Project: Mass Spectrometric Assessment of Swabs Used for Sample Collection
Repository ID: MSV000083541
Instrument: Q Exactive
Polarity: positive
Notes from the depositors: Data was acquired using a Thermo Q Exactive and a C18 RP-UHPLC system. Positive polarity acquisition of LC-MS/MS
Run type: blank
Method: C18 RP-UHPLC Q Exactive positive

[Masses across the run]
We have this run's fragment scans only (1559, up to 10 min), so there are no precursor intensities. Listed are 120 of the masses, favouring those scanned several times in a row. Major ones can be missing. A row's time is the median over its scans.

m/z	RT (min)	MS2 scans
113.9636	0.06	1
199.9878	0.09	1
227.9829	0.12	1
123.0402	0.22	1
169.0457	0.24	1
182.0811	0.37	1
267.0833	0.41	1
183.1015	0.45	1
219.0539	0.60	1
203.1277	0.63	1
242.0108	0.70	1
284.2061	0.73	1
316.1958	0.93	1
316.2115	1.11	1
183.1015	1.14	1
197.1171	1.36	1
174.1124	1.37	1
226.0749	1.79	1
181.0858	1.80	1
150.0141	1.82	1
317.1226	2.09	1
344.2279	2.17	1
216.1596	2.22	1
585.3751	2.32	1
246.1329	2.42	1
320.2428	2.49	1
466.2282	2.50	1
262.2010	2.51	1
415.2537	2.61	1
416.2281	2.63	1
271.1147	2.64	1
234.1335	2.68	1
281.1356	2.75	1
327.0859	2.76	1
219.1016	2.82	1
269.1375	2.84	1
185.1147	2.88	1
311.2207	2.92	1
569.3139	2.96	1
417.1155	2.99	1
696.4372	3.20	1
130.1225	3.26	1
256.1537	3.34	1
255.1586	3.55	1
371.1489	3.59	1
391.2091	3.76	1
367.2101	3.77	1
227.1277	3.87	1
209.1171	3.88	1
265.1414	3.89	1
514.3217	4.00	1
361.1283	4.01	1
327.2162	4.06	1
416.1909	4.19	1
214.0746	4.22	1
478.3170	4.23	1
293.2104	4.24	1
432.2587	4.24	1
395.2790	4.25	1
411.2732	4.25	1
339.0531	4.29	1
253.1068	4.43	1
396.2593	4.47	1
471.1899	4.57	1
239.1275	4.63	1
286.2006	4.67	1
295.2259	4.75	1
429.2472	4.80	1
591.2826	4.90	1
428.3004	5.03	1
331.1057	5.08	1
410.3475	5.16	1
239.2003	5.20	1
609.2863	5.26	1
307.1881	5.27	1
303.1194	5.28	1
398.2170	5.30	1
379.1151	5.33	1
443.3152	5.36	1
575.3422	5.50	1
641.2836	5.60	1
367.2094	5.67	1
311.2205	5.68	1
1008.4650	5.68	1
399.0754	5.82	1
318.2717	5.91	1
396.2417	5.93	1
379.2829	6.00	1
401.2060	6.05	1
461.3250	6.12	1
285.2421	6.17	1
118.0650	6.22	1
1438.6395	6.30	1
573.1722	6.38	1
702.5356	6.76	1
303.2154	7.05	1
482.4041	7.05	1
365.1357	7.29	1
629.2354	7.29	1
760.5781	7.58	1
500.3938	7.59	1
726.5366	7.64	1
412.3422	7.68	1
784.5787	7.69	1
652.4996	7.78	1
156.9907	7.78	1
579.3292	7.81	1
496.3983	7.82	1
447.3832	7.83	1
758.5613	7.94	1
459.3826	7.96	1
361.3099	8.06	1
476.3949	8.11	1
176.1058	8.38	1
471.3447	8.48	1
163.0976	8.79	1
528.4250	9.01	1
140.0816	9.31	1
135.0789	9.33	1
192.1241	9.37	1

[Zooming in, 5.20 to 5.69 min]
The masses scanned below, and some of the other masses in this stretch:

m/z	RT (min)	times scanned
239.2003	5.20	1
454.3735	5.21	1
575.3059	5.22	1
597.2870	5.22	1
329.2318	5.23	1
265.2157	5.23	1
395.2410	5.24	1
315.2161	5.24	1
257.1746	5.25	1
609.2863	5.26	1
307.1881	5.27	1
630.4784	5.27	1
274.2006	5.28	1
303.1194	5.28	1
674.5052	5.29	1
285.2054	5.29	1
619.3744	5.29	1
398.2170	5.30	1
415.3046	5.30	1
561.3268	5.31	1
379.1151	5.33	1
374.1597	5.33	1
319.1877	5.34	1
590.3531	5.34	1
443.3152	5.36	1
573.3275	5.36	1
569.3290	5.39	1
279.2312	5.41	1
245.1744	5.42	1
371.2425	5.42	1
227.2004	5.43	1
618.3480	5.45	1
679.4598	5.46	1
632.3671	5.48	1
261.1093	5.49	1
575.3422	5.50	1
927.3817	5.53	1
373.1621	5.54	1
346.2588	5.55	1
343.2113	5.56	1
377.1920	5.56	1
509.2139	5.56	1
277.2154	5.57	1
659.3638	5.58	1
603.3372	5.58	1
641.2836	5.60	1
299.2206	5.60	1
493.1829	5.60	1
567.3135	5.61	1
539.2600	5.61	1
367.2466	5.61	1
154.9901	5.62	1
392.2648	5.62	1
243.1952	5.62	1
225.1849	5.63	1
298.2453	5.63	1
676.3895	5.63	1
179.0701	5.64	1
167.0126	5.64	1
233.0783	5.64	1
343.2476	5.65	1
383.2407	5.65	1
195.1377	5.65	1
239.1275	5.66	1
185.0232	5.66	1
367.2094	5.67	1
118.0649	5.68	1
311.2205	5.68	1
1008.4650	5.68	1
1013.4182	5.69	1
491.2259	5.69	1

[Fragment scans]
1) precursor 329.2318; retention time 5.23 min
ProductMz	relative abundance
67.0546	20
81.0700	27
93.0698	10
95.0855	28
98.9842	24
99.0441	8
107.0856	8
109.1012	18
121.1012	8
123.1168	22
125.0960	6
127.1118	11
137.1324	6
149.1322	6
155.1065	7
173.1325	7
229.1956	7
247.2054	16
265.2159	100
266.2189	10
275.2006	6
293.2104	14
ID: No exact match. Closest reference: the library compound, O=C(O)CCCCCCCCCCC(=O)CCCCC(=O)O ([M+H]+ 315.2166), shifted by +14.0157 (+CH2). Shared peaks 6, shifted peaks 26. So [M+H]+ of C18H32O5. The formula is firmer than the structure.
Peaks:
- 293.2104: C18H29O3+ (2 H2O lost)
- 275.2006: C18H27O2+ (3 H2O lost)
- 265.2159: C17H29O2+ (CH2O2 + H2O lost)
- 247.2054: C17H27O+
- 229.1956: C17H25+
- 173.1325: C13H17+
- 155.1065: C9H15O2+ (C9H18O3 lost)
- 149.1322: C11H17+ (C7H16O5 lost)
- 137.1324: C10H17+ (C8H16O5 lost)
- 125.0960: C8H13O+
- 123.1168: C9H15+
- 121.1012: C9H13+
- 109.1012: C8H13+
- 107.0856: C8H11+
- 95.0855: C7H11+
- 93.0698: C7H9+
- 81.0700: C6H9+
- 67.0546: C5H7+

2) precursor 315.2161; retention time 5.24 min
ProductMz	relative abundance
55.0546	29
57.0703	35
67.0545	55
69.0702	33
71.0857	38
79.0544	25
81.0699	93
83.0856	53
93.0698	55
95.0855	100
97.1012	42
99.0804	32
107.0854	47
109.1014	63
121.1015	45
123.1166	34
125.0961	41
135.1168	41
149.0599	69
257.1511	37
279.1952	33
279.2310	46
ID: Ion C17H31O5+, likely [M+H]+ of C17H30O5; structure open.
Peaks:
- 279.1952: C17H27O3+ (2 H2O lost)
- 149.0599: C9H9O2+
- 135.1168: C10H15+ (C7H16O5 lost)
- 125.0961: C8H13O+ (C9H18O4 lost)
- 123.1166: C9H15+ (C8H16O5 lost)
- 121.1015: C9H13+ (C8H18O5 lost)
- 109.1014: C8H13+
- 107.0854: C8H11+
- 99.0804: C6H11O+
- 97.1012: C7H13+
- 95.0855: C7H11+
- 93.0698: C7H9+
- 83.0856: C6H11+
- 81.0699: C6H9+
- 79.0544: C6H7+
- 71.0857: C5H11+
- 69.0702: C5H9+
- 67.0545: C5H7+
- 57.0703: C4H9+
- 55.0546: C4H7+

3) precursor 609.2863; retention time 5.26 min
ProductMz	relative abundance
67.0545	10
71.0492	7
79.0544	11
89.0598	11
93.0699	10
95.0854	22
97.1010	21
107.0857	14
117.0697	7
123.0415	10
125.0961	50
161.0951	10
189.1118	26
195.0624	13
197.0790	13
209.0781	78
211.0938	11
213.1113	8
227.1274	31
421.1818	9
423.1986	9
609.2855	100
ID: Low-mass fragments fit 125.0961 C8H13O+, 117.0697 C9H9+, 107.0857 C8H11+, 97.1010 C7H13+, 95.0854 C7H11+, 93.0699 C7H9+, 89.0598 C4H9O2+, 79.0544 C6H7+, 71.0492 C4H7O+, 67.0545 C5H7+. No confident formula. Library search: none.

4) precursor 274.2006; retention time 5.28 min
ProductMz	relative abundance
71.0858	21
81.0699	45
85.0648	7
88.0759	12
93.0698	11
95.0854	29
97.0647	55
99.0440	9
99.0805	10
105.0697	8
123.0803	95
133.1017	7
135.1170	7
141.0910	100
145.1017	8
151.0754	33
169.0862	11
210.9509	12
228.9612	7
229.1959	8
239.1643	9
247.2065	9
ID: Ion C14H28NO4+, likely [M+NH4]+ of C14H24O4; structure open. A better scan would help confirm this.
Peaks:
- 239.1643: C14H23O3+ (H2O + NH3 lost)
- 145.1017: C11H13+
- 141.0910: C8H13O2+ (C6H15NO2 lost)
- 135.1170: C10H15+
- 133.1017: C10H13+
- 123.0803: C8H11O+
- 105.0697: C8H9+
- 99.0805: C6H11O+ (C8H17NO3 lost)
- 99.0440: C5H7O2+ (C9H21NO2 lost)
- 97.0647: C6H9O+ (C8H19NO3 lost)
- 95.0854: C7H11+ (C7H17NO4 lost)
- 93.0698: C7H9+
- 85.0648: C5H9O+ (C9H19NO3 lost)
- 81.0699: C6H9+ (C8H19NO4 lost)
- 71.0858: C5H11+

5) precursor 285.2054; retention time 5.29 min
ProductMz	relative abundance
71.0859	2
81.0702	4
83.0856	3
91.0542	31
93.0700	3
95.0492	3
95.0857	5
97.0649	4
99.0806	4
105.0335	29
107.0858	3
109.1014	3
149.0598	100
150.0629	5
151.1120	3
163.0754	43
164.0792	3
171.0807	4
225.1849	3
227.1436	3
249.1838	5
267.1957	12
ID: Ion C16H29O4+, likely [M+H]+ of C16H28O4; structure open.
Peaks:
- 267.1957: C16H27O3+ (H2O lost)
- 249.1838: C16H25O2+ (2 H2O lost)
- 149.0598: C9H9O2+
- 105.0335: C7H5O+
- 95.0857: C7H11+ (C9H18O4 lost)
- 91.0542: C7H7+
- 81.0702: C6H9+

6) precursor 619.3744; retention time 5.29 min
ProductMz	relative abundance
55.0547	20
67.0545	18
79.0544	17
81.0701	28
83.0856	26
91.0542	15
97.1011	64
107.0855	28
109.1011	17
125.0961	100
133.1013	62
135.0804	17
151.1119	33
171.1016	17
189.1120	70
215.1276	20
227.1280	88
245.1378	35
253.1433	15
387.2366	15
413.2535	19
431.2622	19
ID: Low-mass fragments fit 171.1016 C9H15O3+, 151.1119 C10H15O+, 135.0804 C9H11O+, 133.1013 C10H13+, 125.0961 C8H13O+, 109.1011 C8H13+, 107.0855 C8H11+, 97.1011 C7H13+, 91.0542 C7H7+, 83.0856 C6H11+, 81.0701 C6H9+, 79.0544 C6H7+, 67.0545 C5H7+, 55.0547 C4H7+. Ranked ion formulas (unconfirmed): C37H51N2O6+ 0.14. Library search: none.

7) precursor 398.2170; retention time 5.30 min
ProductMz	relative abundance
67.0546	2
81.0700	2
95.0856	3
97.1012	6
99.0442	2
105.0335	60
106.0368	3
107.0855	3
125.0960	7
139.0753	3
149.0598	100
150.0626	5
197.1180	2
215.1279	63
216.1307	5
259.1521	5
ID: Ion C20H32NO7+, likely [M+NH4]+ of C20H28O7; structure open. Class: Benzene and substituted derivatives.
Candidates for C20H28O7 [M+NH4]+, with the chance of each:
- 14% O=C(O)CCCCCCCC(=O)OCCOCCOC(=O)c1ccccc1 (in silico)
- 86% something else
Peaks:
- 215.1279: C11H19O4+ (C9H13NO3 lost)
- 149.0598: C9H9O2+
- 125.0960: C8H13O+
- 105.0335: C7H5O+
- 97.1012: C7H13+

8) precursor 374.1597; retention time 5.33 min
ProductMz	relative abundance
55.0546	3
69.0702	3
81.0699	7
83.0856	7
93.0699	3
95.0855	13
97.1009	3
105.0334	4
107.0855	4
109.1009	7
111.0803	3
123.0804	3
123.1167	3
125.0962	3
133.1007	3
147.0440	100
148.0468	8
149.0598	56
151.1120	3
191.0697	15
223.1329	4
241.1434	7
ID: Ion C20H24NO6+, likely [M+NH4]+ of C20H20O6; structure open.
Peaks:
- 191.0697: C11H11O3+ (C9H13NO3 lost)
- 149.0598: C9H9O2+
- 147.0440: C9H7O2+
- 109.1009: C8H13+
- 95.0855: C7H11+
- 83.0856: C6H11+
- 81.0699: C6H9+

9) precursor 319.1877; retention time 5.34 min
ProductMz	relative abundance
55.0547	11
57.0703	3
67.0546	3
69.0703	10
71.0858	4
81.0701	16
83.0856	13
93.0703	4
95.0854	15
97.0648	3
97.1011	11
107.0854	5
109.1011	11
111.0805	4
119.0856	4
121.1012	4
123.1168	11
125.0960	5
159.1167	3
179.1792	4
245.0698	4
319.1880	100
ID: Ion C17H28NaO4+, likely [M+Na]+ of C17H28O4; structure open.
Peaks:
- 319.1880: C17H28NaO4+ precursor
- 179.1792: C13H23+ (C4H5NaO4 lost)
- 159.1167: C12H15+
- 125.0960: C8H13O+ (C9H15NaO3 lost)
- 123.1168: C9H15+ (C8H13NaO4 lost)
- 121.1012: C9H13+ (C8H15NaO4 lost)
- 119.0856: C9H11+
- 111.0805: C7H11O+
- 109.1011: C8H13+
- 107.0854: C8H11+
- 97.1011: C7H13+
- 97.0648: C6H9O+
- 95.0854: C7H11+
- 93.0703: C7H9+
- 83.0856: C6H11+
- 81.0701: C6H9+
- 71.0858: C5H11+
- 69.0703: C5H9+
- 67.0546: C5H7+
- 57.0703: C4H9+
- 55.0547: C4H7+

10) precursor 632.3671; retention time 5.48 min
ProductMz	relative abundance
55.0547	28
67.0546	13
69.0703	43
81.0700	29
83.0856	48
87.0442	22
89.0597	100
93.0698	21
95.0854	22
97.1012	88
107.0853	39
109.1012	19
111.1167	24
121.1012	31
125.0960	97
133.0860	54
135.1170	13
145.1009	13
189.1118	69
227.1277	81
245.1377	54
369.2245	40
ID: Low-mass fragments fit 145.1009 C11H13+, 135.1170 C10H15+, 133.0860 C6H13O3+, 125.0960 C8H13O+, 121.1012 C9H13+, 111.1167 C8H15+, 109.1012 C8H13+, 107.0853 C8H11+, 97.1012 C7H13+, 95.0854 C7H11+, 93.0698 C7H9+, 89.0597 C4H9O2+, 87.0442 C4H7O2+, 83.0856 C6H11+, 81.0700 C6H9+, 69.0703 C5H9+, 67.0546 C5H7+, 55.0547 C4H7+. Often a marker: 133.0860 (polyethylene glycol unit), 89.0597 (polyethylene glycol unit); isomers are possible. No confident formula. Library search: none.

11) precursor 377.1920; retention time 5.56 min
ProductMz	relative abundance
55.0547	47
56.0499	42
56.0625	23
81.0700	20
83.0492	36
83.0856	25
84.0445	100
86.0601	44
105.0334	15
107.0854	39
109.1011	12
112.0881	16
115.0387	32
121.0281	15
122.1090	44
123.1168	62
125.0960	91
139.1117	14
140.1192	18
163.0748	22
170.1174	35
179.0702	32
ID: Low-mass fragments fit 139.1117 C9H15O+, 125.0960 C8H13O+, 123.1168 C9H15+, 115.0387 C5H7O3+, 109.1011 C8H13+, 107.0854 C8H11+, 86.0601 C4H8NO+, 84.0445 C4H6NO+, 83.0856 C6H11+, 83.0492 C5H7O+, 81.0700 C6H9+, 56.0499 C3H6N+, 55.0547 C4H7+. Often a marker: 84.0445 (glutamate or glutamine fragment); isomers are possible. Ranked ion formulas (unconfirmed): C16H29N2O8+ 0.19. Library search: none.

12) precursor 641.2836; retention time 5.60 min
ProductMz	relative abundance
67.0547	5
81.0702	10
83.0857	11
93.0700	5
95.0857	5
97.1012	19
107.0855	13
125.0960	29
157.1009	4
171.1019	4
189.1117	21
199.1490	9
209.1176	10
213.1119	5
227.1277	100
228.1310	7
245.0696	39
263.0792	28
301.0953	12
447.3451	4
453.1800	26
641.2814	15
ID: Low-mass fragments fit 125.0960 C8H13O+, 107.0855 C8H11+, 97.1012 C7H13+, 95.0857 C7H11+, 93.0700 C7H9+, 83.0857 C6H11+, 81.0702 C6H9+. No confident formula. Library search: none.

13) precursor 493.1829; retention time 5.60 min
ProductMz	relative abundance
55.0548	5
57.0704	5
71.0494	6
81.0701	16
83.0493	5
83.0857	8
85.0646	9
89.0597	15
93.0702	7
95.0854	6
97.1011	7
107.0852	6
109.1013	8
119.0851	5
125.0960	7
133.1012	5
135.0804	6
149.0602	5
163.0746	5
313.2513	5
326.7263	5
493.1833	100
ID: Tentative composition C26H30NaO8+.
Peaks:
- 493.1833: C26H30NaO8+ precursor
- 163.0746: C10H11O2+
- 149.0602: C9H9O2+
- 135.0804: C9H11O+
- 133.1012: C10H13+
- 125.0960: C8H13O+
- 119.0851: C9H11+
- 109.1013: C8H13+
- 107.0852: C8H11+
- 97.1011: C7H13+
- 95.0854: C7H11+
- 93.0702: C7H9+
- 89.0597: C4H9O2+
- 85.0646: C5H9O+
- 83.0857: C6H11+
- 83.0493: C5H7O+
- 81.0701: C6H9+
- 71.0494: C4H7O+
- 57.0704: C4H9+
- 55.0548: C4H7+

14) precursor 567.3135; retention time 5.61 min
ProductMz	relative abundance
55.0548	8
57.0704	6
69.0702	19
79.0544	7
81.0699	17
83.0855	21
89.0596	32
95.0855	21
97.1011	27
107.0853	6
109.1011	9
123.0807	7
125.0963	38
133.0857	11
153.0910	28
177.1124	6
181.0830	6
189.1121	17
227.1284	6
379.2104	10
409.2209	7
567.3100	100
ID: Low-mass fragments fit 125.0963 C8H13O+, 123.0807 C8H11O+, 109.1011 C8H13+, 107.0853 C8H11+, 97.1011 C7H13+, 95.0855 C7H11+, 89.0596 C4H9O2+, 83.0855 C6H11+, 81.0699 C6H9+, 79.0544 C6H7+, 69.0702 C5H9+, 57.0704 C4H9+, 55.0548 C4H7+. Often a marker: 89.0596 (polyethylene glycol unit); isomers are possible. Ranked ion formulas (unconfirmed): C30H47O10+ 0.22. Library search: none.

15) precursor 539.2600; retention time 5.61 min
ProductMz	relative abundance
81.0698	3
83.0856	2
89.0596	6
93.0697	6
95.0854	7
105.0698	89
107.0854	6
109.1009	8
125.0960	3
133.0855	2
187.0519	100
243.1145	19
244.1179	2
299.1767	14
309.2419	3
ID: Low-mass fragments fit 109.1009 C8H13+, 107.0854 C8H11+, 105.0698 C8H9+, 95.0854 C7H11+, 93.0697 C7H9+, 89.0596 C4H9O2+. Ranked ion formulas (unconfirmed): C29H40NaO8+ 0.08. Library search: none.

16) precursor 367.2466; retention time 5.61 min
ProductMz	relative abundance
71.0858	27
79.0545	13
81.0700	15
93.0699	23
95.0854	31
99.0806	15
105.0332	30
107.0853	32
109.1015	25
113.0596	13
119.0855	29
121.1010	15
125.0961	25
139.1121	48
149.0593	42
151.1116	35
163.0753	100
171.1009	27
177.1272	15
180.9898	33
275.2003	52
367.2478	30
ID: Tentative composition C21H35O5+. A better scan would help confirm this.
Peaks:
- 367.2478: C21H35O5+ precursor
- 275.2003: C18H27O2+ (C3H8O3 lost)
- 177.1272: C12H17O+ (C9H18O4 lost)
- 171.1009: C9H15O3+ (C12H20O2 lost)
- 163.0753: C10H11O2+
- 151.1116: C10H15O+
- 149.0593: C9H9O2+
- 139.1121: C9H15O+
- 125.0961: C8H13O+
- 121.1010: C9H13+
- 119.0855: C9H11+
- 113.0596: C6H9O2+
- 109.1015: C8H13+
- 107.0853: C8H11+
- 105.0332: C7H5O+
- 99.0806: C6H11O+
- 95.0854: C7H11+
- 93.0699: C7H9+
- 81.0700: C6H9+
- 79.0545: C6H7+
- 71.0858: C5H11+

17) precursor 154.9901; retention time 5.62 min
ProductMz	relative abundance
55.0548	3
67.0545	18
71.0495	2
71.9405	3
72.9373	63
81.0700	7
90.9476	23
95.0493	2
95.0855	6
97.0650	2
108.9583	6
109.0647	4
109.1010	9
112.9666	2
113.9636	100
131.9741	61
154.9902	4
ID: Reads as inorganic or metal-containing ion.

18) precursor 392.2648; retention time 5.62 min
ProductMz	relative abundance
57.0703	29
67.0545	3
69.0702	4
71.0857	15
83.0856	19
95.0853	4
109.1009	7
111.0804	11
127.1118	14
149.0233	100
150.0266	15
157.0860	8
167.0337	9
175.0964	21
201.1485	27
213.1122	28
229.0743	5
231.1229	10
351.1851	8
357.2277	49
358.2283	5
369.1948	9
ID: Tentative composition C19H38NO7+.
Peaks:
- 357.2277: C19H33O6+ (H2O + NH3 lost)
- 231.1229: C11H19O5+ (C8H19NO2 lost)
- 213.1122: C11H17O4+
- 201.1485: C11H21O3+ (C8H17NO4 lost)
- 175.0964: C8H15O4+
- 167.0337: C8H7O4+
- 157.0860: C8H13O3+
- 149.0233: C8H5O3+
- 127.1118: C8H15O+
- 111.0804: C7H11O+
- 109.1009: C8H13+
- 95.0853: C7H11+
- 83.0856: C6H11+
- 71.0857: C5H11+
- 57.0703: C4H9+

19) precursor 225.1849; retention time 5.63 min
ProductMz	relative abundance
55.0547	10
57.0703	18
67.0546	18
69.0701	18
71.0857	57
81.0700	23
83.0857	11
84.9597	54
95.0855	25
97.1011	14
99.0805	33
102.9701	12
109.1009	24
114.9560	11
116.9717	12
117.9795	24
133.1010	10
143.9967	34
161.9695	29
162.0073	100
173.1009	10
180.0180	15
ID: Composition C14H25O2+; not identified further. Another ion of the same compound would help confirm this. Some main peaks are unassigned, so the spectrum may be mixed.

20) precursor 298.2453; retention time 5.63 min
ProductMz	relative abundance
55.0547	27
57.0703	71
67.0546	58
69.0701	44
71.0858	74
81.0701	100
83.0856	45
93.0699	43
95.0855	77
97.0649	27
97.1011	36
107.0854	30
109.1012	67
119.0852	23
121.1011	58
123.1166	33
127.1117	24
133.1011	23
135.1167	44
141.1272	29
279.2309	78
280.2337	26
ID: Low-mass fragments fit 97.1011 C7H13+, 97.0649 C6H9O+, 95.0855 C7H11+, 93.0699 C7H9+, 83.0856 C6H11+, 81.0701 C6H9+, 71.0858 C5H11+, 69.0701 C5H9+, 67.0546 C5H7+, 57.0703 C4H9+, 55.0547 C4H7+. No confident formula. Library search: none.

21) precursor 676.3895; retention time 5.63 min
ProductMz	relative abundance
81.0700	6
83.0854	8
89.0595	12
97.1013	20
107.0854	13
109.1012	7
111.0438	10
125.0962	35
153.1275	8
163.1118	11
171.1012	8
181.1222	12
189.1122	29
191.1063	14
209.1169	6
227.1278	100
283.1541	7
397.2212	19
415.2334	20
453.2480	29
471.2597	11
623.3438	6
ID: Ion C33H58NO13+, likely [M+NH4]+ of C33H54O13; structure open. A better scan would help confirm this.
Peaks:
- 623.3438: C33H51O11+ (2 H2O + NH3 lost)
- 471.2597: C24H39O9+
- 453.2480: C24H37O8+
- 415.2334: C21H35O8+
- 397.2212: C21H33O7+
- 283.1541: C15H23O5+
- 227.1278: C12H19O4+
- 209.1169: C12H17O3+
- 191.1063: C12H15O2+
- 189.1122: C9H17O4+
- 181.1222: C11H17O2+
- 171.1012: C9H15O3+
- 163.1118: C11H15O+
- 153.1275: C10H17O+
- 125.0962: C8H13O+
- 111.0438: C6H7O2+
- 109.1012: C8H13+
- 107.0854: C8H11+
- 97.1013: C7H13+
- 89.0595: C4H9O2+
- 83.0854: C6H11+
- 81.0700: C6H9+

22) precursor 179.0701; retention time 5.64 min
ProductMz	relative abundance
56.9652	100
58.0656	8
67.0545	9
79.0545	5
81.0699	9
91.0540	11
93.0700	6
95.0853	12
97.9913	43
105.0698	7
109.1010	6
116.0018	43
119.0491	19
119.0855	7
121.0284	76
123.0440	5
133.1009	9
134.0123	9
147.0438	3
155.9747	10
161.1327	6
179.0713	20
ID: Tentative composition C10H11O3+. This spectrum alone may not be enough to confirm it. Some main peaks are unassigned, so the spectrum may be mixed.

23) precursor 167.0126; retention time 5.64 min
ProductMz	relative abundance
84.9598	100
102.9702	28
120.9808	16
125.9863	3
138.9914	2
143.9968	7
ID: Reads as inorganic or metal-containing ion.

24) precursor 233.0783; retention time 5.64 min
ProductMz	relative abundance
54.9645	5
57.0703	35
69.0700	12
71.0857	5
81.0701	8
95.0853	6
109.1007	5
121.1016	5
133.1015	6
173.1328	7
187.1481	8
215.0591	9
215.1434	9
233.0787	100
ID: Tentative composition C11H14NaO4+.
Peaks:
- 233.0787: C11H14NaO4+ precursor
- 121.1016: C9H13+ (C2HNaO4 lost)
- 109.1007: C8H13+ (C3HNaO4 lost)
- 95.0853: C7H11+ (C4H3NaO4 lost)
- 81.0701: C6H9+ (C5H5NaO4 lost)
- 71.0857: C5H11+ (C6H3NaO4 lost)
- 69.0700: C5H9+ (C6H5NaO4 lost)
- 57.0703: C4H9+ (C7H5NaO4 lost)

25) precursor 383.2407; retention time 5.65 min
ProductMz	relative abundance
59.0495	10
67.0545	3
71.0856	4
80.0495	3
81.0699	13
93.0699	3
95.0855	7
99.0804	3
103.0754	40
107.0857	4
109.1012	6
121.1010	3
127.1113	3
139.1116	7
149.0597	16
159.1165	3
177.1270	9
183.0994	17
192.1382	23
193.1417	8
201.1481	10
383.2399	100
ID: Low-mass fragments fit 159.1165 C12H15+, 139.1116 C9H15O+, 121.1010 C9H13+, 109.1012 C8H13+, 107.0857 C8H11+, 103.0754 C5H11O2+, 99.0804 C6H11O+, 95.0855 C7H11+, 93.0699 C7H9+, 81.0699 C6H9+, 80.0495 C5H6N+, 71.0856 C5H11+, 67.0545 C5H7+, 59.0495 C3H7O+. No confident formula. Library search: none.

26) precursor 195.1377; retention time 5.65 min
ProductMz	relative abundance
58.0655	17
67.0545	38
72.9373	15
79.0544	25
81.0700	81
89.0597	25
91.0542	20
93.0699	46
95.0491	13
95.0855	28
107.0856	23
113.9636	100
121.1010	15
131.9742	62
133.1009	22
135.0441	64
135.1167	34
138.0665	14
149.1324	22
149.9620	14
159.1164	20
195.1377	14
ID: Composition C12H19O2+; not identified further.
Peaks:
- 195.1377: C12H19O2+ precursor
- 159.1164: C12H15+ (2 H2O lost)
- 149.1324: C11H17+ (CH2O2 lost)
- 138.0665: C8H10O2+•
- 135.1167: C10H15+ (C2H4O2 lost)
- 133.1009: C10H13+ (C2H6O2 lost)
- 121.1010: C9H13+ (C3H6O2 lost)
- 107.0856: C8H11+ (C4H8O2 lost)
- 95.0855: C7H11+ (C5H8O2 lost)
- 95.0491: C6H7O+ (C6H12O lost)
- 93.0699: C7H9+ (C5H10O2 lost)
- 91.0542: C7H7+ (C5H12O2 lost)
- 81.0700: C6H9+ (C6H10O2 lost)
- 79.0544: C6H7+ (C6H12O2 lost)
- 67.0545: C5H7+ (C7H12O2 lost)

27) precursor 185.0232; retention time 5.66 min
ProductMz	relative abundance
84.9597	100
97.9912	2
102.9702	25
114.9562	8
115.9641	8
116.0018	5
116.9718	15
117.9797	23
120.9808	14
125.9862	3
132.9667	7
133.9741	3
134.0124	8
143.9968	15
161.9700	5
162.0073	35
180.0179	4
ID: Likely calcium adduct ion: CaC5H9N2O3+.

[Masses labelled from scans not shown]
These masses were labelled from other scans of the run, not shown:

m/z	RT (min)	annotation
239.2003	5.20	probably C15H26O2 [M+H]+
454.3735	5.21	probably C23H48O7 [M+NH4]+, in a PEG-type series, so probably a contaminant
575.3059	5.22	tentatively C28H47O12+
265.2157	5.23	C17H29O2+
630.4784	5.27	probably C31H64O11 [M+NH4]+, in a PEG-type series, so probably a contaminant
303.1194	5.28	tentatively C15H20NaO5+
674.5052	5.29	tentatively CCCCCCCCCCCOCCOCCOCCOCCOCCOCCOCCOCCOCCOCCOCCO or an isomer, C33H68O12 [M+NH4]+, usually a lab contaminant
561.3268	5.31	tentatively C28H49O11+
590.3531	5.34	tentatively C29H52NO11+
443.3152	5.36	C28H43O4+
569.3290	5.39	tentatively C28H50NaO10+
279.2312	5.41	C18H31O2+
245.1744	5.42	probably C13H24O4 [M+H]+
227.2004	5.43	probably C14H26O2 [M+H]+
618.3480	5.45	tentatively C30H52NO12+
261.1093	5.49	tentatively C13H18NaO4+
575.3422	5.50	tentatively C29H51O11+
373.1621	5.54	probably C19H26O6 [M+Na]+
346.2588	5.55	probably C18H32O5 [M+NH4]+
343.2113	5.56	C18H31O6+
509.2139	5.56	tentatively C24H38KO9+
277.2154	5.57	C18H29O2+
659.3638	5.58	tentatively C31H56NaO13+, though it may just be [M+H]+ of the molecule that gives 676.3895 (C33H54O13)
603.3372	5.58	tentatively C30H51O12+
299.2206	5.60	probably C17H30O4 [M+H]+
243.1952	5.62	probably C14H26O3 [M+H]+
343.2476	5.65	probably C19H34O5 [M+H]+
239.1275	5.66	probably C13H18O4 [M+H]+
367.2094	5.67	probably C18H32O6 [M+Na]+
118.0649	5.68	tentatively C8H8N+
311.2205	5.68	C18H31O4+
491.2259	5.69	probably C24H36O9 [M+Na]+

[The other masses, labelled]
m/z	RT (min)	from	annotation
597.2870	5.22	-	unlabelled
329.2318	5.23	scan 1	probably C18H32O5 [M+H]+
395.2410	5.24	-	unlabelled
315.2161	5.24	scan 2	probably C17H30O5 [M+H]+
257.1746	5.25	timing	probably [M+H]+ of the molecule that gives 274.2006 (C14H24O4)
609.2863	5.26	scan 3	unlabelled
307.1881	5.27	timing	probably [M+Na]+ of the molecule that gives 285.2054 (C16H28O4)
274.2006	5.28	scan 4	probably C14H24O4 [M+NH4]+
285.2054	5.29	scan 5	probably C16H28O4 [M+H]+
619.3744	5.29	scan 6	unlabelled
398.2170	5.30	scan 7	probably C20H28O7 [M+NH4]+
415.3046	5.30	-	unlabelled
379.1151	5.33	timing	probably [M+Na]+ of the molecule that gives 374.1597 (C20H20O6)
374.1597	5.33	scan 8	probably C20H20O6 [M+NH4]+
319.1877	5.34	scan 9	probably C17H28O4 [M+Na]+
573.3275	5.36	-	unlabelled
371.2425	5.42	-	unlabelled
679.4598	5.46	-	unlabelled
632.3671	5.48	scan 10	unlabelled
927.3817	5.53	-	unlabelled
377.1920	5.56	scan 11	unlabelled
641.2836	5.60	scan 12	unlabelled
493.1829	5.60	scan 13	tentatively C26H30NaO8+
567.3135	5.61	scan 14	unlabelled
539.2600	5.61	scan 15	unlabelled
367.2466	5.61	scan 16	tentatively C21H35O5+
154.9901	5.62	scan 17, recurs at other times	probably an inorganic or metal-containing ion (perhaps background, or a peak's tail)
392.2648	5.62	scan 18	tentatively C19H38NO7+
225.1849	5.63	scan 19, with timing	probably [M+H-H2O]+ of the molecule that gives 243.1952 (C14H26O3)
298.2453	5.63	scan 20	unlabelled
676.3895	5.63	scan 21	probably C33H54O13 [M+NH4]+
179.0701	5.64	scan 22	tentatively C10H11O3+ (the spectrum may be mixed)
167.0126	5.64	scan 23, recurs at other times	probably an inorganic or metal-containing ion (perhaps background, or a peak's tail)
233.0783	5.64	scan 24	tentatively C11H14NaO4+
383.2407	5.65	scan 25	unlabelled
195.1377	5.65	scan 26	C12H19O2+
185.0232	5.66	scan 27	probably a calcium adduct ion
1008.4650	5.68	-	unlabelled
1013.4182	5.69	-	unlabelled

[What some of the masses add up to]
- At 5.28 min, 2 masses probably come from one molecule, C14H24O4: 274.2006 [M+NH4]+ and 257.1746 [M+H]+.
- At 5.29 min, 2 masses probably come from one molecule, C16H28O4: 285.2054 [M+H]+ and 307.1881 [M+Na]+.
- At 5.33 min, 2 masses probably come from one molecule, C20H20O6: 374.1597 [M+NH4]+ and 379.1151 [M+Na]+.
- At 5.62 min, 2 masses probably come from one molecule, C14H26O3: 243.1952 [M+H]+ and 225.1849 [M+H-H2O]+.